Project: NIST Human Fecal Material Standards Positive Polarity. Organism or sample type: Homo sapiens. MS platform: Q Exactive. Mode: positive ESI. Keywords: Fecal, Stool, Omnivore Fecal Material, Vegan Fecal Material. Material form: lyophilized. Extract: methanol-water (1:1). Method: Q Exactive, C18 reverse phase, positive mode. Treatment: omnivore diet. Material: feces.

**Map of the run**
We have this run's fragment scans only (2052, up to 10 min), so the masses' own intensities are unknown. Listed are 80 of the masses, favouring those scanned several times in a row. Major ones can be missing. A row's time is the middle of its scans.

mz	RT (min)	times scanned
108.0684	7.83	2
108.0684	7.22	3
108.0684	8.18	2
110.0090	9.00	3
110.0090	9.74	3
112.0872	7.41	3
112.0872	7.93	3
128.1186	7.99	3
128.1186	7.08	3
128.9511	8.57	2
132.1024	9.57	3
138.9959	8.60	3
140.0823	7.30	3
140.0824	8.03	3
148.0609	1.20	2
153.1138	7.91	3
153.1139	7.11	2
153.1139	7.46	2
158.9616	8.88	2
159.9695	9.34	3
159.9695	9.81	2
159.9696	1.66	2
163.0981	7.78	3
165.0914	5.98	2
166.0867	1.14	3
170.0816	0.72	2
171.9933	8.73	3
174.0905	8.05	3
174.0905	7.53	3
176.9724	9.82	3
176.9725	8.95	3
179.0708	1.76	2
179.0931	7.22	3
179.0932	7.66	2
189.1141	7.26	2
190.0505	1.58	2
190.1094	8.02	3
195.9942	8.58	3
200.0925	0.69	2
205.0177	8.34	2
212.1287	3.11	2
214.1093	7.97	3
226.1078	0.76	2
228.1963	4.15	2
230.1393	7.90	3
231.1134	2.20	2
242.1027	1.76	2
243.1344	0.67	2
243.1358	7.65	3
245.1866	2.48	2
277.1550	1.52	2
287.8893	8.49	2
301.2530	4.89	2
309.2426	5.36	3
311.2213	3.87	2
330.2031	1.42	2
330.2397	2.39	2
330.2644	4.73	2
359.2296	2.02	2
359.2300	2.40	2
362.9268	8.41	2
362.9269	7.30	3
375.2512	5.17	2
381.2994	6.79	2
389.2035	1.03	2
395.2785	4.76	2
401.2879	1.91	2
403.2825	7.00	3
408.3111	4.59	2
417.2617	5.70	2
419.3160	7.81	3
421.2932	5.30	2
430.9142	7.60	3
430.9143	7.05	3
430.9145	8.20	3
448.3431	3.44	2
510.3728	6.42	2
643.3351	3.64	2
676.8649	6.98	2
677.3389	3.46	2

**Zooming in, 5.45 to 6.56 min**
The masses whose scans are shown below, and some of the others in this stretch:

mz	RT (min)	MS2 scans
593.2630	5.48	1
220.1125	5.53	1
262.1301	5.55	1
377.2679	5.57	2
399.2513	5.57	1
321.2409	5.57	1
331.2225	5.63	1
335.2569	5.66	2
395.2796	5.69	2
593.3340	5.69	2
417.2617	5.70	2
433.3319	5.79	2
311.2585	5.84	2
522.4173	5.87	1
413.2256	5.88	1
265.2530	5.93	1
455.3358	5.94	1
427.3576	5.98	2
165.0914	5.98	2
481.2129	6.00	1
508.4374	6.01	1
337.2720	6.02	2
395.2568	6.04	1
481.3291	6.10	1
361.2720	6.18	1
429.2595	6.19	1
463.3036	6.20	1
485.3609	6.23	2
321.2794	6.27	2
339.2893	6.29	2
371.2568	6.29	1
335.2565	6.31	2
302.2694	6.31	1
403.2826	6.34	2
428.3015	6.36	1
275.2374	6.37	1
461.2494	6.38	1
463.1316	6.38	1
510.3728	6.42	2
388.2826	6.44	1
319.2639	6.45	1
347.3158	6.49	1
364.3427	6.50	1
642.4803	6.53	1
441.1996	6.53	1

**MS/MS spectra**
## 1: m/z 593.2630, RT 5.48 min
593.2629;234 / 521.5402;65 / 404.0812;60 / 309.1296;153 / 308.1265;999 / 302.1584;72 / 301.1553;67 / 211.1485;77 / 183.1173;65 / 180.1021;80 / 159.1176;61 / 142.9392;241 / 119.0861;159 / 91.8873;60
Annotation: The ion is C34H38N2NaO6+. This scan alone may not settle the call.
Peaks: 119.0861 C9H11+; 159.1176 C12H15+; 180.1021 C10H14NO2+; 183.1173 C14H15+; 211.1485 C16H19+; 301.1553 C17H21N2O3+; 302.1584 C12H25NNaO6+; 308.1265 C17H19NNaO3+; 593.2629 precursor

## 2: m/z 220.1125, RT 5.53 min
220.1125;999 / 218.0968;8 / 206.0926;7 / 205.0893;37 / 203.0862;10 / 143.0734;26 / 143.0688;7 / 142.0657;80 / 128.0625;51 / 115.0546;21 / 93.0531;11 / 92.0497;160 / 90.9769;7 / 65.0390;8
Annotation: Tentatively N-Phenyl-1-naphthylamine, c1ccc(Nc2cccc3ccccc23)cc1 (C16H13N, [M+H]+).
Possible structures for C16H13N [M+H]+ (probability): N-Phenyl-1-naphthylamine, c1ccc(Nc2cccc3ccccc23)cc1 54%; N-phenyl-3H-naphthalen-2-imine, C1=c2ccccc2=CC(=Nc2ccccc2)C1 22%; none of these 24%
Peaks: 65.0390 C5H5+; 92.0497 C6H6N+; 115.0546 C9H7+; 128.0625 C10H8+•; 142.0657 C10H8N+ (loss of C6H6); 143.0734 C10H9N+•; 203.0862 C16H11+ (loss of NH3); 205.0893 C15H11N+•; 220.1125 precursor

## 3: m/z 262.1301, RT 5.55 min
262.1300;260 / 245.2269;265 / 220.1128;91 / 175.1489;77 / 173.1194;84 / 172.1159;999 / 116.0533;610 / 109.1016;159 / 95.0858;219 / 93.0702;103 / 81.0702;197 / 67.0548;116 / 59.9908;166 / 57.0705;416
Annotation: Ranked ion formulas (unconfirmed): C12H24NOS2+ 0.86. The first would be C12H23NOS2 as [M+H]+. Under C12H24NOS2+: fragment formulas: 172.1159 C9H18NS+, 116.0533 C5H10NS+, 109.1016 C8H13+, 95.0858 C7H11+, 93.0702 C7H9+, 81.0702 C6H9+, 67.0548 C5H7+, 59.9908 CH2NS+, 57.0705 C4H9+. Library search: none.

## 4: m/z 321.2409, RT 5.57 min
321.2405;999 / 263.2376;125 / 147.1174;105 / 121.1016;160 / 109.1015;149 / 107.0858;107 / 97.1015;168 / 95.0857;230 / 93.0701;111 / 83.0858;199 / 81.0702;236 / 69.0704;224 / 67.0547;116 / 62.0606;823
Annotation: The ion is C18H34NaO3+.
Possible structures for C18H34O3 [M+Na]+ (probability): FA 18:1+1O, CCCCCCCCC1OC1CCCCCCCC(=O)O 28%; none of these 72%
Peaks: 67.0547 C5H7+; 69.0704 C5H9+; 81.0702 C6H9+; 83.0858 C6H11+; 93.0701 C7H9+; 95.0857 C7H11+; 97.1015 C7H13+; 107.0858 C8H11+; 109.1015 C8H13+; 121.1016 C9H13+; 147.1174 C11H15+; 263.2376 C18H31O+; 321.2405 precursor

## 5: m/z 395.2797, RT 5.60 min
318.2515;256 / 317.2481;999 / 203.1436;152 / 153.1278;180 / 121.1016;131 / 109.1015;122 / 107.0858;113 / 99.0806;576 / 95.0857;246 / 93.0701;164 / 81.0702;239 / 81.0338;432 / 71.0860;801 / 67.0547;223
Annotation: C23H39O5+; most likely C23H38O5 as [M+H]+. No structure assigned. Another ion of the same compound would help confirm this.
Peaks: 67.0547 C5H7+; 71.0860 C5H11+; 81.0338 C5H5O+; 81.0702 C6H9+; 93.0701 C7H9+; 95.0857 C7H11+; 99.0806 C6H11O+; 107.0858 C8H11+; 109.1015 C8H13+; 121.1016 C9H13+; 153.1278 C10H17O+; 203.1436 C14H19O+; 317.2481 C21H33O2+ (loss of C2H6O3)

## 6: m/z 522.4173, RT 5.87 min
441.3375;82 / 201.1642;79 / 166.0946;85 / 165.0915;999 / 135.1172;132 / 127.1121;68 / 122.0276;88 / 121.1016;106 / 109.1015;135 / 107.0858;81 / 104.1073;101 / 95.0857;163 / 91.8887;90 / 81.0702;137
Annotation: Small ions: 135.1172 C10H15+, 127.1121 C8H15O+, 121.1016 C9H13+, 109.1015 C8H13+, 107.0858 C8H11+, 104.1073 C5H14NO+, 95.0857 C7H11+, 81.0702 C6H9+. Ranked ion formulas (unconfirmed): C31H56NO5+ 0.31. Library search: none.

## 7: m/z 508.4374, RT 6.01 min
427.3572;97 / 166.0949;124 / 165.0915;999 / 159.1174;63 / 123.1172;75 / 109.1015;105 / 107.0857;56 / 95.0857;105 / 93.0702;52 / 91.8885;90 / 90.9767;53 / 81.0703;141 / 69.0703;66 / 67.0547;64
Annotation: Tentative composition C31H58NO4+.
Peaks: 67.0547 C5H7+; 69.0703 C5H9+; 81.0703 C6H9+; 93.0702 C7H9+; 95.0857 C7H11+; 107.0857 C8H11+; 109.1015 C8H13+; 123.1172 C9H15+; 159.1174 C12H15+; 165.0915 C10H13O2+; 427.3572 C29H47O2+

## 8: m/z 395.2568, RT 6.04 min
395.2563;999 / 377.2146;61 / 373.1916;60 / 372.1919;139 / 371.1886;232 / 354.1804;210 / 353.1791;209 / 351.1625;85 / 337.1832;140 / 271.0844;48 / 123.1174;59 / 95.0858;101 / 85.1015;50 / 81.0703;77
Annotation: The ion is C24H36NaO3+. Another ion of the same compound would help confirm this.

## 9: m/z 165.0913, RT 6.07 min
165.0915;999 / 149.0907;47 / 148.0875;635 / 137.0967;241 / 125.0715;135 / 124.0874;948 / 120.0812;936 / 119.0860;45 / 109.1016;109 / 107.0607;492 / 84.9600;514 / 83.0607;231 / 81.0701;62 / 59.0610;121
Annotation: Mass differences fit CO to 137.0967. Small ions: 148.0875 C8H10N3+, 137.0967 C9H13O+, 125.0715 C6H9N2O+, 124.0874 C6H10N3+, 120.0812 C8H10N+, 109.1016 C8H13+, 107.0607 C6H7N2+, 81.0701 C6H9+, 59.0610 C2H7N2+. Often a marker: 120.0812 (phenylalanine immonium); isomers are possible. No confident formula. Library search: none.

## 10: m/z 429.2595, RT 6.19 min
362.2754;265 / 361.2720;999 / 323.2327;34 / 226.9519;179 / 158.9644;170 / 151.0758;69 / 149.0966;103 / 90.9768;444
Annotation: Small ions: 151.0758 C9H11O2+, 149.0966 C10H13O+. No confident formula. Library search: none.

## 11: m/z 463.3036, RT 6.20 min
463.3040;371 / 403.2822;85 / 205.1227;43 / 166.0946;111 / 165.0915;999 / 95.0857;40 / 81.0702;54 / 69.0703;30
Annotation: C25H44NaO6+; most likely C25H44O6 as [M+Na]+. No structure assigned. Another ion of the same compound would help confirm this.
Peaks: 81.0702 C6H9+; 95.0857 C7H11+; 165.0915 C10H13O2+; 205.1227 C13H17O2+; 403.2822 C23H40NaO4+ (loss of C2H4O2); 463.3040 precursor

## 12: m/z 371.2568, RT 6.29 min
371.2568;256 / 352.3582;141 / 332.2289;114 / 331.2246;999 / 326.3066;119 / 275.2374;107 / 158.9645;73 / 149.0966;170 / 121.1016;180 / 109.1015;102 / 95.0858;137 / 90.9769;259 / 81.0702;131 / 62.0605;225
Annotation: Small ions: 149.0966 C10H13O+, 121.1016 C9H13+, 109.1015 C8H13+, 95.0858 C7H11+, 81.0702 C6H9+, 62.0605 C2H8NO+. No confident formula. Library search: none.

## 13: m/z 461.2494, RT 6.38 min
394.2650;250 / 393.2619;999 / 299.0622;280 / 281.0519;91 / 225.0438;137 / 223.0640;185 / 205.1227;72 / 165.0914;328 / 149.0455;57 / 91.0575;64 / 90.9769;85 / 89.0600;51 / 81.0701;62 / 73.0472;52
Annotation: Small ions: 89.0600 C4H9O2+, 81.0701 C6H9+. No confident formula. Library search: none.

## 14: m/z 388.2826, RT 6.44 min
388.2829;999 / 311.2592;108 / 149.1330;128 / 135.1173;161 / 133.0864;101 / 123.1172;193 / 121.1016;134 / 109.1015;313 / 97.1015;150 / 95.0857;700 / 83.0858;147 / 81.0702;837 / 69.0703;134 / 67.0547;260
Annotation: C22H39NNaO3+; most likely C22H39NO3 as [M+Na]+. No structure assigned. Another ion of the same compound would help confirm this.
Peaks: 67.0547 C5H7+; 69.0703 C5H9+; 81.0702 C6H9+; 83.0858 C6H11+; 95.0857 C7H11+; 97.1015 C7H13+; 109.1015 C8H13+; 121.1016 C9H13+; 123.1172 C9H15+; 135.1173 C10H15+; 149.1330 C11H17+; 311.2592 C19H35O3+ (loss of C3H4NNa); 388.2829 precursor

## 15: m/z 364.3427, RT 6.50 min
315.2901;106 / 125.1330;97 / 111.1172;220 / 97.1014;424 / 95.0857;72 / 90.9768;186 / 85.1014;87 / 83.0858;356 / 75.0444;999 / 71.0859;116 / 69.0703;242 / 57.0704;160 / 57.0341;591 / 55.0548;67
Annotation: [M+NH4]+ of C20H42O4; a weak lead is 1-O-(2R-methoxy-hexadecyl)-glycerol, CCCCCCCCCCCCCCC(COCC(O)CO)OC or something close to it.
Peaks: 55.0548 C4H7+; 57.0341 C3H5O+; 57.0704 C4H9+; 69.0703 C5H9+; 71.0859 C5H11+; 75.0444 C3H7O2+; 83.0858 C6H11+; 85.1014 C6H13+; 95.0857 C7H11+; 97.1014 C7H13+; 111.1172 C8H15+; 125.1330 C9H17+; 315.2901 C19H39O3+

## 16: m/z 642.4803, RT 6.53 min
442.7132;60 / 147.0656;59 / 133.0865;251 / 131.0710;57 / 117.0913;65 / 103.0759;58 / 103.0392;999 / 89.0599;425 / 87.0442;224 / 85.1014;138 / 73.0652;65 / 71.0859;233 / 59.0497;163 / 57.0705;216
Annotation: [M+NH4]+ of C32H64O11; a weak lead is CCCCCCCCCCCCCCOCCOCCOCCOCCOCCOCCOCCOCCOCC(=O)O or something close to it.
Peaks: 57.0705 C4H9+; 59.0497 C3H7O+; 71.0859 C5H11+; 73.0652 C4H9O+; 85.1014 C6H13+; 87.0442 C4H7O2+; 89.0599 C4H9O2+; 103.0392 C4H7O3+; 103.0759 C5H11O2+; 117.0913 C6H13O2+; 131.0710 C6H11O3+; 133.0865 C6H13O3+; 147.0656 C6H11O4+

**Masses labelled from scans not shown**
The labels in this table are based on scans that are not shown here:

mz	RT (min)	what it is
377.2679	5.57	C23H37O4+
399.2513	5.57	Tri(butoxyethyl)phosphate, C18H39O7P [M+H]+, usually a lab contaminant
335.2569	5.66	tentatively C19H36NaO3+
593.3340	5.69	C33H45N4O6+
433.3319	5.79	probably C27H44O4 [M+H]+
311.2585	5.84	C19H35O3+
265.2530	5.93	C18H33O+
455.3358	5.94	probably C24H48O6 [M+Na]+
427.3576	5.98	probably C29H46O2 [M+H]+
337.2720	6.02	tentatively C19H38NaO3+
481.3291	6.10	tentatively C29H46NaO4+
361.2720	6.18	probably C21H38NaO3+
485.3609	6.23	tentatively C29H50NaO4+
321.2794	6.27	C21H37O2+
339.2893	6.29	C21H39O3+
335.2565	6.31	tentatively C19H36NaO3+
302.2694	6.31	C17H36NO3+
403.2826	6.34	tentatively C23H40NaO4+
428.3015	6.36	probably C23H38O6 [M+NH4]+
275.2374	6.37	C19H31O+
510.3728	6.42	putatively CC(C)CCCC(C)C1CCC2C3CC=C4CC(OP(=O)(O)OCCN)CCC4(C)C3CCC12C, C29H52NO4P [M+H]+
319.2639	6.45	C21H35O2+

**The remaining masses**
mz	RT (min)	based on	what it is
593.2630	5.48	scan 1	probably C34H38N2NaO6+
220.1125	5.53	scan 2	tentatively N-Phenyl-1-naphthylamine, C16H13N [M+H]+, usually a lab contaminant
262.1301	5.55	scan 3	no label
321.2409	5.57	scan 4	C18H34NaO3+
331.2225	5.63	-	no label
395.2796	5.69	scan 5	probably C23H38O5 [M+H]+
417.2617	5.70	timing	probably [M+Na]+ of the molecule that gives 395.2796 (C23H38O5)
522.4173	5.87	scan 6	no label
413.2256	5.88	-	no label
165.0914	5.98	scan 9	no label
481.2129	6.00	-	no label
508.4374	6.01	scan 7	tentatively C31H58NO4+
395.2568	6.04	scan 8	probably C24H36NaO3+
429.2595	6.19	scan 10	no label
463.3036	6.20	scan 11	probably C25H44O6 [M+Na]+
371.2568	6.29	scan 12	no label
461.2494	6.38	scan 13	no label
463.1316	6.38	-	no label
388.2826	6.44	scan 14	probably C22H39NO3 [M+Na]+
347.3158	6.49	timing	probably [M+H]+ of the molecule that gives 364.3427 (tentatively 1-O-(2R-methoxy-hexadecyl)-glycerol or an isomer)
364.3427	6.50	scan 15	tentatively 1-O-(2R-methoxy-hexadecyl)-glycerol or an isomer, C20H42O4 [M+NH4]+
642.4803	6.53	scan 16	tentatively CCCCCCCCCCCCCCOCCOCCOCCOCCOCCOCCOCCOCCOCC(=O)O or an isomer, C32H64O11 [M+NH4]+, usually a lab contaminant
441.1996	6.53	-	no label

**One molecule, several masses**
- At 5.69 min, 2 masses probably come from one molecule, C23H38O5: 395.2796 [M+H]+ and 417.2617 [M+Na]+.
- At 6.50 min, 2 masses probably come from one molecule, tentatively 1-O-(2R-methoxy-hexadecyl)-glycerol or an isomer (C20H42O4): 364.3427 [M+NH4]+ and 347.3158 [M+H]+.